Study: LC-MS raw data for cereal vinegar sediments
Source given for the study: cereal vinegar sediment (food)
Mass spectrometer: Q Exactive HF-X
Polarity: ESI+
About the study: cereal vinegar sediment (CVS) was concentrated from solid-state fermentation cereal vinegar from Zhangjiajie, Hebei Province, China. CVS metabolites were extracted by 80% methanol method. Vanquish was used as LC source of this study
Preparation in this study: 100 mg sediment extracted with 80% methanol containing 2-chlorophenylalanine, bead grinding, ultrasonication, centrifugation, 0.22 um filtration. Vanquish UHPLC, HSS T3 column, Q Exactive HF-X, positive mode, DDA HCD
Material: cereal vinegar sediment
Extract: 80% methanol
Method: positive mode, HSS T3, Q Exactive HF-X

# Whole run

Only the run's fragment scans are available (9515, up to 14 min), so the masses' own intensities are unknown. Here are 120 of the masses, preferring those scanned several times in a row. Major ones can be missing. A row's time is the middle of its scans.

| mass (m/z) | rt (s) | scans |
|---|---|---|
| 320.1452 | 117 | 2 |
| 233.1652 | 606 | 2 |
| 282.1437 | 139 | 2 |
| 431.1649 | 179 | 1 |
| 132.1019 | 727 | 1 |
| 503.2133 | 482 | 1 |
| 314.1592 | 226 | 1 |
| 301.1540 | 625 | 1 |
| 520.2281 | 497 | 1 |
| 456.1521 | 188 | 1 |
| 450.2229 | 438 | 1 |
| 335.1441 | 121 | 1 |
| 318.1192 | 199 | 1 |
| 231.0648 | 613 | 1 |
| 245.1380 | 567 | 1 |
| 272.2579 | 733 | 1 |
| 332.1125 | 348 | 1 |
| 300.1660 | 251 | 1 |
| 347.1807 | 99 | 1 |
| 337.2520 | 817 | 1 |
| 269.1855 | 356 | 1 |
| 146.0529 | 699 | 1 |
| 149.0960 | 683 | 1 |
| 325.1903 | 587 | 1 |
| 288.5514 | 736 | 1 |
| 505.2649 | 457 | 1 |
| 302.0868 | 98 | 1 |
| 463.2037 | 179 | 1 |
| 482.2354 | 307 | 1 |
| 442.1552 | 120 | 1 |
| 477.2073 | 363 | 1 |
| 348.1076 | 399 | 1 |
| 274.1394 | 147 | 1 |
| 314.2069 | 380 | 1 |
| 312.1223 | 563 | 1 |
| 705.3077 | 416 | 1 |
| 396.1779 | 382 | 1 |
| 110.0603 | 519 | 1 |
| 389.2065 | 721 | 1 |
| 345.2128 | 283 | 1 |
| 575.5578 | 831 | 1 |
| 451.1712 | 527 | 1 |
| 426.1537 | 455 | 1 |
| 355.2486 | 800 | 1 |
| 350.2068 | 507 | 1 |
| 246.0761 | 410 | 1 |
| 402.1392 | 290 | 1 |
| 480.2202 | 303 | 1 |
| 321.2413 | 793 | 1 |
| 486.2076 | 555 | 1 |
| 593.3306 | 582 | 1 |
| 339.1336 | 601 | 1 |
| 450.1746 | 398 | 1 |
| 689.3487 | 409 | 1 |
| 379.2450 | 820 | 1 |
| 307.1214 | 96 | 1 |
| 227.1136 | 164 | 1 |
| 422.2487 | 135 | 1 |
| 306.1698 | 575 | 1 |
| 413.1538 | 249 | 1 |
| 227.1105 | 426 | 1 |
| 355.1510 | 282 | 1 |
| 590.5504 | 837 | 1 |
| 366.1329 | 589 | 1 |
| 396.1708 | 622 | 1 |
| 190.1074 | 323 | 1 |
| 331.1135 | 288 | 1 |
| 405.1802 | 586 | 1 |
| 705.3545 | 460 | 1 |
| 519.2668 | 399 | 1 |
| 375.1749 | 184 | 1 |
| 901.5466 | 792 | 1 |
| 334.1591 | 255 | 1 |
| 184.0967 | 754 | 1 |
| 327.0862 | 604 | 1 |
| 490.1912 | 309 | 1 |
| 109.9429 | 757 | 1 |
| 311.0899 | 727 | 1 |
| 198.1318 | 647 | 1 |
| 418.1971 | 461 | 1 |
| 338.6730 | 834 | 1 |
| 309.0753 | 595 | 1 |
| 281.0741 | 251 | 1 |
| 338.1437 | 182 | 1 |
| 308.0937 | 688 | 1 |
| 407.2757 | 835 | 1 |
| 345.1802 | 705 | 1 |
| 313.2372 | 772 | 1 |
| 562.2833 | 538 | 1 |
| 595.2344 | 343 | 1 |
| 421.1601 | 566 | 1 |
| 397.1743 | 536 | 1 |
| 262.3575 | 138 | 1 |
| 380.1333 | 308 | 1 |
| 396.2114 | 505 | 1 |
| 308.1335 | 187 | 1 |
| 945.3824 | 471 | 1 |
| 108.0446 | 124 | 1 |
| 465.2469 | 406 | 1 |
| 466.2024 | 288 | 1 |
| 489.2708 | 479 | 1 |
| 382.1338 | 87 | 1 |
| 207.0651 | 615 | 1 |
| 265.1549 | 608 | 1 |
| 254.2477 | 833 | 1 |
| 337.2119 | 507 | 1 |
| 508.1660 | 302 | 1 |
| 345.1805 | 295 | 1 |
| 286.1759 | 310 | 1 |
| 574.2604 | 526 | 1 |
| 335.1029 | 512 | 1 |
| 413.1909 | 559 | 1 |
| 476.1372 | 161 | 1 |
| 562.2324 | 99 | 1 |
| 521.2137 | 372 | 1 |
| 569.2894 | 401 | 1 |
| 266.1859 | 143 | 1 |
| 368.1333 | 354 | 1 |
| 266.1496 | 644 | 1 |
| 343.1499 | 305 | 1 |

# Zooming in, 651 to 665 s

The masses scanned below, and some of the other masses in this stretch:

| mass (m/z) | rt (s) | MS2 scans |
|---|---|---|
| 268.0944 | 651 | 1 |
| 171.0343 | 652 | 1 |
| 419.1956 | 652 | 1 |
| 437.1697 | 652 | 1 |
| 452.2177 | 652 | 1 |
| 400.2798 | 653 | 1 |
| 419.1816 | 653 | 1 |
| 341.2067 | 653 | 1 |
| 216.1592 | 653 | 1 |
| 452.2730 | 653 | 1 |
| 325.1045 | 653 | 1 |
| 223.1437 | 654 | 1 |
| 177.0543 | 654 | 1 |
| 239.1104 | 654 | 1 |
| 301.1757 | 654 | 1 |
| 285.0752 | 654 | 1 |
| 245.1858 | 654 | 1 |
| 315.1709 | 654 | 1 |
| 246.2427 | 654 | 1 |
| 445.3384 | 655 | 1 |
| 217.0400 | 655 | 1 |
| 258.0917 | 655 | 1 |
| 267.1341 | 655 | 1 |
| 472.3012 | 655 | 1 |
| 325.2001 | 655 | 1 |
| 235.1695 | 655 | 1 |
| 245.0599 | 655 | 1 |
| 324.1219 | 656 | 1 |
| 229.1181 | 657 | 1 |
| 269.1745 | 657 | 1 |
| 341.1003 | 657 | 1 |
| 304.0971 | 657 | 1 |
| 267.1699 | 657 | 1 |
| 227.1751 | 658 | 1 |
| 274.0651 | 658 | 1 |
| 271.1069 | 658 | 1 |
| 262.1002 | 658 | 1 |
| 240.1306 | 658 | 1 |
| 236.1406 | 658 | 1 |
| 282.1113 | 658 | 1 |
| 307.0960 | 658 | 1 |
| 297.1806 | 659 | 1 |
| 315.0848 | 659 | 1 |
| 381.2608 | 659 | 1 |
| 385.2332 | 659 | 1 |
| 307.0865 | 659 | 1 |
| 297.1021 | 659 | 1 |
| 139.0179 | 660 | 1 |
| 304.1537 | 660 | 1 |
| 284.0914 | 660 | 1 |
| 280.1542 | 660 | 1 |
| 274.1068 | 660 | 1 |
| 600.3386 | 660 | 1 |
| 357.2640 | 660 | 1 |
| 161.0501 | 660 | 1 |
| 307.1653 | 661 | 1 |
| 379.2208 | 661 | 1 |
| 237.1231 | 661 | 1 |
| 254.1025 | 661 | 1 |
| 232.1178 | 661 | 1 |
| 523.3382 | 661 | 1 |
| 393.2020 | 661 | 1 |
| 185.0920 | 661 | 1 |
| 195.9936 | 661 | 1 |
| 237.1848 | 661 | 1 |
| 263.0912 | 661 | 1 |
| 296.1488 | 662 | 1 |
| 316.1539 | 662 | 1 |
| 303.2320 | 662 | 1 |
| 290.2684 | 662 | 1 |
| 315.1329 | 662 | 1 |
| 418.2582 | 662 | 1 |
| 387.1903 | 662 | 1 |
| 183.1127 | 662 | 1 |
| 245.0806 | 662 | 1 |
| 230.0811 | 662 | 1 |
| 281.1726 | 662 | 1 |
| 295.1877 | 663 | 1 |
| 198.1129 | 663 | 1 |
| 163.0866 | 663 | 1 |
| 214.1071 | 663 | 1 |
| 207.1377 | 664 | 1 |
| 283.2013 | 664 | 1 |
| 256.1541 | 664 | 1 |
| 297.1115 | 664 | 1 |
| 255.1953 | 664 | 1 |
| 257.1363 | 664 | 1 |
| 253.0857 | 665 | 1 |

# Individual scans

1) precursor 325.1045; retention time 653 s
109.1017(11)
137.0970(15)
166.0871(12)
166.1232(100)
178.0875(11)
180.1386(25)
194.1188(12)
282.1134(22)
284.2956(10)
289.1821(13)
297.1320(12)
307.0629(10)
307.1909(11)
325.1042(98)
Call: By mass alone: 166.1232 C10H16NO+, 137.0970 C9H13O+, 109.1017 C8H13+. No confident formula. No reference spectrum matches.

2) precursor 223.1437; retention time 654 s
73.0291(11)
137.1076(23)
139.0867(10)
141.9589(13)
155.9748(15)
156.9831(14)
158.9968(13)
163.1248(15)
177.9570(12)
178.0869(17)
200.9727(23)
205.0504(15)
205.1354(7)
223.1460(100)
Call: Best ion formula, uncertain: C12H19N2O2+.

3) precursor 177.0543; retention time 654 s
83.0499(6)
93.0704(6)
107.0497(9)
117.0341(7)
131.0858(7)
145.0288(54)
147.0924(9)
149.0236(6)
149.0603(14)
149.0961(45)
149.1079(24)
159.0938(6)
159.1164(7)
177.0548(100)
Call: Likely formula C10H8O3 ([M+H]+, ion C10H9O3+).

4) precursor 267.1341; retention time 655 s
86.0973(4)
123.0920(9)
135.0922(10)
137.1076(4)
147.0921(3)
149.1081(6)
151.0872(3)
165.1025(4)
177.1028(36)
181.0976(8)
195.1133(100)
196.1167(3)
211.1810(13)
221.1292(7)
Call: Best ion formula, uncertain: C13H19N2O4+. (p = 0.62).
Peak assignments:
  123.0920 = C7H11N2+
  135.0922 = C8H11N2+
  149.1081 = C9H13N2+
  165.1025 = C9H13N2O+
  177.1028 = C10H13N2O+ loss of C3H6O3
  181.0976 = C9H13N2O2+ loss of C4H6O2
  195.1133 = C10H15N2O2+ loss of C3H4O2
  221.1292 = C12H17N2O2+ loss of CH2O2

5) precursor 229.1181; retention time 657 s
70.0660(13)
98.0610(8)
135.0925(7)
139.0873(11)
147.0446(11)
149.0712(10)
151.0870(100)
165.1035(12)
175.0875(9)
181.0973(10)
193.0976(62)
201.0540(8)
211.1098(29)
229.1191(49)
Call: Likely formula C10H16N2O4 ([M+H]+, ion C10H17N2O4+). (p = 0.98). Class: Diazines.
Peak assignments:
  70.0660 = C4H8N+
  98.0610 = C5H8NO+
  135.0925 = C8H11N2+ loss of C2H6O4
  139.0873 = C7H11N2O+ loss of C3H6O3
  147.0446 = C9H7O2+
  149.0712 = C8H9N2O+
  151.0870 = C8H11N2O+ loss of C2H6O3
  165.1035 = C9H13N2O+ loss of CH2O2 + H2O
  175.0875 = C10H11N2O+ loss of 3 H2O
  181.0973 = C9H13N2O2+ loss of CH4O2
  193.0976 = C10H13N2O2+ loss of 2 H2O
  229.1191 = C10H17N2O4+ precursor

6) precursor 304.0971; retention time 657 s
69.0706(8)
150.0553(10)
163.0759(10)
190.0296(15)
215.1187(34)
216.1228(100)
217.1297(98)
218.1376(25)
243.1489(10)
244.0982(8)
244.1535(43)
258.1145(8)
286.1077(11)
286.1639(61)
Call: By mass alone: 69.0706 C5H9+. No confident formula. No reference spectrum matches.

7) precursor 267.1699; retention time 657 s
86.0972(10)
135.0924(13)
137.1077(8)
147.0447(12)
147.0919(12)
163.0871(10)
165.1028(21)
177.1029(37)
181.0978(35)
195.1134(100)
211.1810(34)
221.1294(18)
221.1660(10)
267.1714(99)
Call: The ion is C14H23N2O3+. (p = 0.92).
Peak assignments:
  86.0972 = C5H12N+
  135.0924 = C8H11N2+
  137.1077 = C8H13N2+
  147.0919 = C9H11N2+
  163.0871 = C9H11N2O+
  165.1028 = C9H13N2O+
  177.1029 = C10H13N2O+ loss of C4H10O2
  181.0978 = C9H13N2O2+ loss of C5H10O
  195.1134 = C10H15N2O2+ loss of C4H8O
  211.1810 = C12H23N2O+ loss of C2O2
  221.1294 = C12H17N2O2+ loss of C2H6O
  221.1660 = C13H21N2O+ loss of CH2O2
  267.1714 = C14H23N2O3+ precursor

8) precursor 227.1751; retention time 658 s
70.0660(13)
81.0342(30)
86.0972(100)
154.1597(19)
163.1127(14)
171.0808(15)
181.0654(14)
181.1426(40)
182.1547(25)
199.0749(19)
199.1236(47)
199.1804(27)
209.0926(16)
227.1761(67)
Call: Likely formula C12H22N2O2 ([M+H]+, ion C12H23N2O2+). (p = 0.92). Class: Carboxylic acids and derivatives.
Peak assignments:
  70.0660 = C4H8N+
  81.0342 = C5H5O+
  86.0972 = C5H12N+
  154.1597 = C10H20N+ loss of C2H3NO2
  163.1127 = C11H15O+
  182.1547 = C11H20NO+ loss of CH3NO
  199.1804 = C11H23N2O+ loss of CO
  227.1761 = C12H23N2O2+ precursor

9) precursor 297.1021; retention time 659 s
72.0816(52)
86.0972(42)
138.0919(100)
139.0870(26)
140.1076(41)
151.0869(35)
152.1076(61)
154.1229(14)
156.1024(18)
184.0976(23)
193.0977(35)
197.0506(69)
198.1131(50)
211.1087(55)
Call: By mass alone: 156.1024 C8H14NO2+, 152.1076 C9H14NO+, 151.0869 C8H11N2O+, 140.1076 C8H14NO+, 139.0870 C7H11N2O+, 138.0919 C8H12NO+, 86.0972 C5H12N+, 72.0816 C4H10N+. Commonly read as 86.0972 (leucine or isoleucine immonium), though other structures fit. Candidate ion formulas, none certain: C12H17N4O3S+, score 0.09. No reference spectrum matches.

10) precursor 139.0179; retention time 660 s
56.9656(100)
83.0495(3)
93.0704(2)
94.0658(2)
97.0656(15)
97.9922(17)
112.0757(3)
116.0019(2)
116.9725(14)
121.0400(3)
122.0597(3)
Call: Likely calcium adduct ion: CaC4H7N2O+. (p = 0.92)

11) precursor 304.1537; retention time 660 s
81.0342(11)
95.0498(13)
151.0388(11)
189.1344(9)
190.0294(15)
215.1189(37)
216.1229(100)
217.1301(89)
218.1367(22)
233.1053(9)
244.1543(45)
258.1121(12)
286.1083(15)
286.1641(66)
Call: Mass differences fit C2H6O to 258.1121. By mass alone: 95.0498 C6H7O+, 81.0342 C5H5O+. No confident formula. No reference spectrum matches.

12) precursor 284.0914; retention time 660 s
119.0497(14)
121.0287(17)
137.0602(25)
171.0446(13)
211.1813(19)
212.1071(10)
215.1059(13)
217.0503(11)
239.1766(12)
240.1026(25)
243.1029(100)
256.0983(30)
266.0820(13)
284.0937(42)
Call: Best ion formula, uncertain: C16H14NO4+. (p = 0.82).
Peak assignments:
  119.0497 = C8H7O+
  121.0287 = C7H5O2+
  137.0602 = C8H9O2+
  171.0446 = C11H7O2+
  212.1071 = C14H14NO+ loss of C2O3
  217.0503 = C12H9O4+ loss of C4H5N
  240.1026 = C15H14NO2+ loss of CO2
  256.0983 = C15H14NO3+ loss of CO
  266.0820 = C16H12NO3+ loss of H2O
  284.0937 = C16H14NO4+ precursor

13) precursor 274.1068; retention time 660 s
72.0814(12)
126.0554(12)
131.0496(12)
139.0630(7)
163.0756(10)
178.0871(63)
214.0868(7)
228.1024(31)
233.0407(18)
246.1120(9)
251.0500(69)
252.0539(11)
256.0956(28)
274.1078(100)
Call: Best ion formula, uncertain: C15H16NO4+. (p = 0.84).
Peak assignments:
  72.0814 = C4H10N+
  126.0554 = C6H8NO2+
  131.0496 = C9H7O+
  139.0630 = C7H9NO2+•
  163.0756 = C10H11O2+
  178.0871 = C10H12NO2+ loss of C5H4O2
  214.0868 = C13H12NO2+ loss of C2H4O2
  228.1024 = C14H14NO2+ loss of CH2O2
  274.1078 = C15H16NO4+ precursor

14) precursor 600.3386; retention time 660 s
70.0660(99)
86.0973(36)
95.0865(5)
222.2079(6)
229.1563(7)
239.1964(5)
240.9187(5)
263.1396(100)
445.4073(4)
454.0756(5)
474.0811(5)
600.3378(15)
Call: Best ion formula, uncertain: C31H46N5O7+. (p = 0.66).
Peak assignments:
  70.0660 = C4H8N+
  86.0973 = C5H12N+
  95.0865 = C7H11+
  229.1563 = C11H21N2O3+
  263.1396 = C14H19N2O3+
  600.3378 = C31H46N5O7+ precursor

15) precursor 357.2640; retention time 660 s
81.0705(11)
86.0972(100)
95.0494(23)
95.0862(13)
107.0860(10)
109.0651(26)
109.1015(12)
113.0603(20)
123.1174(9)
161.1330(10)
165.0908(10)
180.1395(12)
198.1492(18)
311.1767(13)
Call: By mass alone: 123.1174 C9H15+, 113.0603 C6H9O2+, 109.1015 C8H13+, 109.0651 C7H9O+, 107.0860 C8H11+, 95.0862 C7H11+, 95.0494 C6H7O+, 86.0972 C5H12N+, 81.0705 C6H9+. Commonly read as 86.0972 (leucine or isoleucine immonium), though other structures fit. No confident formula. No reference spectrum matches.

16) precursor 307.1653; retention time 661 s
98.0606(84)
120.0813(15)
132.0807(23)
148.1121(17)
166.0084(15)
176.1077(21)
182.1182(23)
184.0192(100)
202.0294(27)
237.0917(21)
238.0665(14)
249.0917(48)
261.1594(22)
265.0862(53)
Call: The ion is C16H23N2O4+. A better scan would help confirm this.

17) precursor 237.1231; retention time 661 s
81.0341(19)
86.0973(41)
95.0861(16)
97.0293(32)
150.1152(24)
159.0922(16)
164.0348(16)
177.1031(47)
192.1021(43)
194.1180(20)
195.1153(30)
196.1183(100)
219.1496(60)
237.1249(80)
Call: Likely formula C12H16N2O3 ([M+H]+, ion C12H17N2O3+). (p = 0.78).
Peak assignments:
  81.0341 = C5H5O+
  86.0973 = C5H12N+
  95.0861 = C7H11+
  97.0293 = C5H5O2+
  150.1152 = C9H14N2+•
  159.0922 = C10H11N2+ loss of C2H6O3
  164.0348 = C8H6NO3+ loss of C4H11N
  177.1031 = C10H13N2O+ loss of C2H4O2
  192.1021 = C11H14NO2+ loss of CH3NO
  194.1180 = C11H16NO2+ loss of HNCO
  237.1249 = C12H17N2O3+ precursor

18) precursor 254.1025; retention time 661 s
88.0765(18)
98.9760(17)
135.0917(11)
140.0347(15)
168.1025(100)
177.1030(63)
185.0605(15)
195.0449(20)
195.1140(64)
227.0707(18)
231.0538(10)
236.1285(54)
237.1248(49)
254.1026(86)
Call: Mass differences fit C3H2O3 to 168.1025. By mass alone: 140.0347 C6H6NO3+, 135.0917 C8H11N2+, 88.0765 C4H10NO+. No confident formula. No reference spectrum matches.

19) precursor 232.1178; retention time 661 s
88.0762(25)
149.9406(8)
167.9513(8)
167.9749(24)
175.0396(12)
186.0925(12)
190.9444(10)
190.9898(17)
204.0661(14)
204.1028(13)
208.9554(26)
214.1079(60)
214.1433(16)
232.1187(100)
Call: The ion is C10H18NO5+.

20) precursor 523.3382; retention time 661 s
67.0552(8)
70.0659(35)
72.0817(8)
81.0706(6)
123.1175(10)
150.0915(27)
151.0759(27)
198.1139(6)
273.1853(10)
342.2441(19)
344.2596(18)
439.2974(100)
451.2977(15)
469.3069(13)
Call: Best ion formula, uncertain: C28H47N2O7+. (p = 0.88).
Peak assignments:
  67.0552 = C5H7+
  70.0659 = C4H8N+
  72.0817 = C4H10N+
  81.0706 = C6H9+
  123.1175 = C9H15+
  150.0915 = C9H12NO+
  151.0759 = C9H11O2+
  198.1139 = C10H16NO3+
  273.1853 = C18H25O2+
  342.2441 = C22H32NO2+
  344.2596 = C22H34NO2+
  439.2974 = C27H39N2O3+
  451.2977 = C28H39N2O3+
  469.3069 = C28H41N2O4+ loss of 3 H2O

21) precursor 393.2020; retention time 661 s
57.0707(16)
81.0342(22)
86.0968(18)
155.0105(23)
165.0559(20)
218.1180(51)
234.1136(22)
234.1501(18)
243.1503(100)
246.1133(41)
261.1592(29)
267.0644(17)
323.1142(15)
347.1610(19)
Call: Mass differences fit C2H6O to 347.1610. Candidate ion formulas, none certain: C20H29N2O6+, score 0.68. Top candidate: [M+H]+ of C20H28N2O6. If C20H29N2O6+: peaks explained: 347.1610 C18H23N2O5+, 246.1133 C14H16NO3+, 243.1503 C15H19N2O+, 234.1501 C14H20NO2+, 234.1136 C13H16NO3+, 218.1180 C13H16NO2+, 165.0559 C9H9O3+, 86.0968 C5H12N+, 81.0342 C5H5O+, 57.0707 C4H9+. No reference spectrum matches.

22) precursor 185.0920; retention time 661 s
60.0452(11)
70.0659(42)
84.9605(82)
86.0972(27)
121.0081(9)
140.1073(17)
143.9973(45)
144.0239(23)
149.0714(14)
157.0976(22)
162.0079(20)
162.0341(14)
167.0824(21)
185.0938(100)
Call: The ion is C8H13N2O3+.

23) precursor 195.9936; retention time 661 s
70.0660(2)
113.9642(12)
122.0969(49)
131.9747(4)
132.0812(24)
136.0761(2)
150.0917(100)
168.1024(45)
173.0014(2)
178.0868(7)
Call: No confident formula. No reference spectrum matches.

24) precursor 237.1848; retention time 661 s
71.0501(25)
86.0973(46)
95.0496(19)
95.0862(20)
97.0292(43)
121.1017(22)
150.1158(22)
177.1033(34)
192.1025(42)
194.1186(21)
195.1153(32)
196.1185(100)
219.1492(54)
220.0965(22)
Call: By mass alone: 121.1017 C9H13+, 97.0292 C5H5O2+, 95.0862 C7H11+, 95.0496 C6H7O+, 86.0973 C5H12N+, 71.0501 C4H7O+. Commonly read as 86.0973 (leucine or isoleucine immonium), though other structures fit. No confident formula. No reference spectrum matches.

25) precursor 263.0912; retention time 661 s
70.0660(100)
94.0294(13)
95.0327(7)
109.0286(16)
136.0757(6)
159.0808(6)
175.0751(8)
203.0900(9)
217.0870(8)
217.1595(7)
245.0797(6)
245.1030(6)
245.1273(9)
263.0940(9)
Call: By mass alone: 109.0286 C6H5O2+, 94.0294 C5H4NO+, 70.0660 C4H8N+. Commonly read as 70.0660 (proline immonium), though other structures fit. No confident formula. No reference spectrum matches.

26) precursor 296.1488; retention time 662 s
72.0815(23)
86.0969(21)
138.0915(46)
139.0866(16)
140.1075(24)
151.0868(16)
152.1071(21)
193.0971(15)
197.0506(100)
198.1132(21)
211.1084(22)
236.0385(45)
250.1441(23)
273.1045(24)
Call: Best ion formula, uncertain: C15H22NO5+.

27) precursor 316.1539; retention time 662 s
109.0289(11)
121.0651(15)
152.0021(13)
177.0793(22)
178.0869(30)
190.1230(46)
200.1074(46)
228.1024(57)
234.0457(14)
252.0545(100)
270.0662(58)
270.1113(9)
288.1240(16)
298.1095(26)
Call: Likely formula C18H21NO4 ([M+H]+, ion C18H22NO4+). (p = 0.71).
Peak assignments:
  109.0289 = C6H5O2+
  121.0651 = C8H9O+
  177.0793 = C10H11NO2+•
  178.0869 = C10H12NO2+
  190.1230 = C12H16NO+
  200.1074 = C13H14NO+
  228.1024 = C14H14NO2+ loss of C4H8O2
  288.1240 = C16H18NO4+ loss of C2H4

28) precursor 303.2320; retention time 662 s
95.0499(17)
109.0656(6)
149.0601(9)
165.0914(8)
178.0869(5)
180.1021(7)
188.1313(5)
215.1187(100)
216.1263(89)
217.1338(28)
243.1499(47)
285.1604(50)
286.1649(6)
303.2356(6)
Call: By mass alone: 109.0656 C7H9O+, 95.0499 C6H7O+. No confident formula. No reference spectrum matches.

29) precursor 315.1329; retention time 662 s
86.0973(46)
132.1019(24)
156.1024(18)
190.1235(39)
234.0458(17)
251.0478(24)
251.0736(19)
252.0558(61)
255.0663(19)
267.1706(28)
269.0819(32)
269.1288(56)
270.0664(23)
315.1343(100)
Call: Likely calcium adduct ion: CaC11H23N4O4+. (p = 0.56)

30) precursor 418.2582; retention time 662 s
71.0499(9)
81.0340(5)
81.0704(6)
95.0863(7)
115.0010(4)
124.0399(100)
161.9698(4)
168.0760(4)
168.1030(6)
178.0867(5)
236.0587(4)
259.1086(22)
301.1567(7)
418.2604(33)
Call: Candidate ion formulas, none certain: C24H36NO5+, score 0.66. If C24H36NO5+: assigned ions: 178.0867 C10H12NO2+, 168.1030 C9H14NO2+, 95.0863 C7H11+, 81.0704 C6H9+, 81.0340 C5H5O+, 71.0499 C4H7O+. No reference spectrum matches.

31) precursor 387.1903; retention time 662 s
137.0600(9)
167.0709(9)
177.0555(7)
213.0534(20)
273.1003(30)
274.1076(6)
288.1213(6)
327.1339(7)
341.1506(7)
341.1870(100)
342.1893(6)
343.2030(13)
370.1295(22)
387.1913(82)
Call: Likely formula C21H26N2O5 ([M+H]+, ion C21H27N2O5+). (p = 0.82).
Peak assignments:
  137.0600 = C8H9O2+
  167.0709 = C9H11O3+
  177.0555 = C10H9O3+
  273.1003 = C15H15NO4+•
  274.1076 = C15H16NO4+
  341.1506 = C19H21N2O4+ loss of C2H6O
  341.1870 = C20H25N2O3+ loss of CH2O2
  343.2030 = C20H27N2O3+ loss of CO2
  387.1913 = C21H27N2O5+ precursor

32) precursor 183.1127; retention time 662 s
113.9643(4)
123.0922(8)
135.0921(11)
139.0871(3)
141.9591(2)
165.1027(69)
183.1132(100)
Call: The ion is C9H15N2O2+. (p = 0.99).
Peak assignments:
  123.0922 = C7H11N2+ loss of C2H4O2
  135.0921 = C8H11N2+ loss of CH4O2
  139.0871 = C7H11N2O+ loss of C2H4O
  165.1027 = C9H13N2O+ loss of H2O
  183.1132 = C9H15N2O2+ precursor

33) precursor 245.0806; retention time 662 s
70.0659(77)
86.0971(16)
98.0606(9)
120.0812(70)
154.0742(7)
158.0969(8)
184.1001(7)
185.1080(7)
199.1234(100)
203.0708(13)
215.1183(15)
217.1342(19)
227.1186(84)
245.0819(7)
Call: Mass differences fit C2H2O to 203.0708. By mass alone: 98.0606 C5H8NO+, 86.0971 C5H12N+, 70.0659 C4H8N+. Commonly read as 86.0971 (leucine or isoleucine immonium), 70.0659 (proline immonium), though other structures fit. No confident formula. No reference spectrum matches.

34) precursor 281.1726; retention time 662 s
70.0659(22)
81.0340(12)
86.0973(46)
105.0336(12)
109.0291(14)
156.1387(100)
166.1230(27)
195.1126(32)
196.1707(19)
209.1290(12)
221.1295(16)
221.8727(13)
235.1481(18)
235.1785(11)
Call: By mass alone: 156.1387 C9H18NO+, 86.0973 C5H12N+, 81.0340 C5H5O+, 70.0659 C4H8N+. Commonly read as 86.0973 (leucine or isoleucine immonium), 70.0659 (proline immonium), though other structures fit. No confident formula. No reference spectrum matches.

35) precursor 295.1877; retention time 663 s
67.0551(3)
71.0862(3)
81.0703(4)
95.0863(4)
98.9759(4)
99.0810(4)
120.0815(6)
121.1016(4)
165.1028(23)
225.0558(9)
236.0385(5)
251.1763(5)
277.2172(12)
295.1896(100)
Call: By mass alone: 99.0810 C6H11O+, 95.0863 C7H11+, 81.0703 C6H9+, 71.0862 C5H11+, 67.0551 C5H7+. No confident formula. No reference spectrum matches.

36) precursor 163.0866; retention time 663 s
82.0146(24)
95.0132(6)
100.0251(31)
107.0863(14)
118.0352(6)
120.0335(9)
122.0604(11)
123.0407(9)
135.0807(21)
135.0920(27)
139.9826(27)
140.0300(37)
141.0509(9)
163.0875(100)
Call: Best ion formula, uncertain: C9H11N2O+.

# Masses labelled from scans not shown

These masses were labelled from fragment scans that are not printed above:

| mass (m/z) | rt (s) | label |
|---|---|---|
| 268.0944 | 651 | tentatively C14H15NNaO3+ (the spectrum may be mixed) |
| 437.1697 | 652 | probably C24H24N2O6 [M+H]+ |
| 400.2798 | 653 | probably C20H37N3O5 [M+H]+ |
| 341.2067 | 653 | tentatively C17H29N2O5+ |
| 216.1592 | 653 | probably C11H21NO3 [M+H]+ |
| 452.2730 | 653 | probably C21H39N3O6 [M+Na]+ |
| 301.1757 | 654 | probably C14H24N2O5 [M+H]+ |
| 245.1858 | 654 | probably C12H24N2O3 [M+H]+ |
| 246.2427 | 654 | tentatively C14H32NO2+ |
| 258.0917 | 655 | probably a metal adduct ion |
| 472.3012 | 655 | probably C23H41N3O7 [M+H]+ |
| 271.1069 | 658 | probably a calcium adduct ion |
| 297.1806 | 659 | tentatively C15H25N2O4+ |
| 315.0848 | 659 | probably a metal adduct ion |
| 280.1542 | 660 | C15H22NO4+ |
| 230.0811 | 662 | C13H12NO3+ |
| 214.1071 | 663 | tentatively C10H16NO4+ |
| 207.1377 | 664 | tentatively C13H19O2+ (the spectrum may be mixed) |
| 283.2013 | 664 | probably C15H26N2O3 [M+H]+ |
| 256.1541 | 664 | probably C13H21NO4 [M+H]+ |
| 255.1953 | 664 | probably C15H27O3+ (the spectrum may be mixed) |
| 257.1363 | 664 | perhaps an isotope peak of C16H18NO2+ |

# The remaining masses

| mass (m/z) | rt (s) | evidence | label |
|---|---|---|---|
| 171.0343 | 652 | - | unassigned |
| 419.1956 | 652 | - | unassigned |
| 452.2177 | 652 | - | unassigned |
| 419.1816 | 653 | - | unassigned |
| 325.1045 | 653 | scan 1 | unassigned |
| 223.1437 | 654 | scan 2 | tentatively C12H19N2O2+ |
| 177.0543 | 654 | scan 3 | probably C10H8O3 [M+H]+ |
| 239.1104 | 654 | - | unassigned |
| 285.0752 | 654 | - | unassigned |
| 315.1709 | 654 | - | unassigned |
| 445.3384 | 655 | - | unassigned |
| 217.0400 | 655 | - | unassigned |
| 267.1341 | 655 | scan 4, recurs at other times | tentatively C13H19N2O4+ (perhaps background, or a peak's tail) |
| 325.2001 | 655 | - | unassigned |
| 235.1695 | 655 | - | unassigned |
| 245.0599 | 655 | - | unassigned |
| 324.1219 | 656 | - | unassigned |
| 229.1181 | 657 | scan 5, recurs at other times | probably C10H16N2O4 [M+H]+ (perhaps background, or a peak's tail) |
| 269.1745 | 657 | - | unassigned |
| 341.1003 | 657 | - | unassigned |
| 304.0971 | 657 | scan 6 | unassigned |
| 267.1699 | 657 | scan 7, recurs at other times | C14H23N2O3+ (perhaps background, or a peak's tail) |
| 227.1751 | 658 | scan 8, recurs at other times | probably C12H22N2O2 [M+H]+ (perhaps background, or a peak's tail) |
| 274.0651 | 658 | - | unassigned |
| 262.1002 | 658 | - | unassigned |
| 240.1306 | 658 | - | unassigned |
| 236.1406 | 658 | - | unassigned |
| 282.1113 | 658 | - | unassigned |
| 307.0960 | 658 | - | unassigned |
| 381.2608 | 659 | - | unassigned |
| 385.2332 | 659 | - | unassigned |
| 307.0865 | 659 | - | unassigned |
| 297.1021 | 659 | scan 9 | unassigned |
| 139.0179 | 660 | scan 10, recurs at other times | probably a calcium adduct ion (perhaps background, or a peak's tail) |
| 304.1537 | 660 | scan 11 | unassigned |
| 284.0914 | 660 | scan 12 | tentatively C16H14NO4+ |
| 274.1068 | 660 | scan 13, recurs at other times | tentatively C15H16NO4+ (perhaps background, or a peak's tail) |
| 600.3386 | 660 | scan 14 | tentatively C31H46N5O7+ |
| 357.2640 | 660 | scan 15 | unassigned |
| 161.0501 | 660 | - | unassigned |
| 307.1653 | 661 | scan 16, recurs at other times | probably C16H23N2O4+ (perhaps background, or a peak's tail) |
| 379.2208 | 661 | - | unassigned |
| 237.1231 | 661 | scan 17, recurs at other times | probably C12H16N2O3 [M+H]+ (perhaps background, or a peak's tail) |
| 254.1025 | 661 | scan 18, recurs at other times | unassigned (perhaps background, or a peak's tail) |
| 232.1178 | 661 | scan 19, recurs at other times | probably C10H18NO5+ (perhaps background, or a peak's tail) |
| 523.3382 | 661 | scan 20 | tentatively C28H47N2O7+ |
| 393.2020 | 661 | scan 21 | unassigned |
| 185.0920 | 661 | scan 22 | probably C8H13N2O3+ |
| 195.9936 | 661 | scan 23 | unassigned |
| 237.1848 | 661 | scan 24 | unassigned |
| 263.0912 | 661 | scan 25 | unassigned |
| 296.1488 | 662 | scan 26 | tentatively C15H22NO5+ |
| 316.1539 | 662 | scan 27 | probably C18H21NO4 [M+H]+ |
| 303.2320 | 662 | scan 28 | unassigned |
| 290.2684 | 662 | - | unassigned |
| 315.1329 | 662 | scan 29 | probably a calcium adduct ion |
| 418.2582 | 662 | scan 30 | unassigned |
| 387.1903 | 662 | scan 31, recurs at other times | probably C21H26N2O5 [M+H]+ (perhaps background, or a peak's tail) |
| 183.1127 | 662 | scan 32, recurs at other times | C9H15N2O2+ (perhaps background, or a peak's tail) |
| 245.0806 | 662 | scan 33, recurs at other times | unassigned (perhaps background, or a peak's tail) |
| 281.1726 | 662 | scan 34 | unassigned |
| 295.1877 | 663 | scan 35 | unassigned |
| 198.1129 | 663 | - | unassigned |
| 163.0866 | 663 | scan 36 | tentatively C9H11N2O+ |
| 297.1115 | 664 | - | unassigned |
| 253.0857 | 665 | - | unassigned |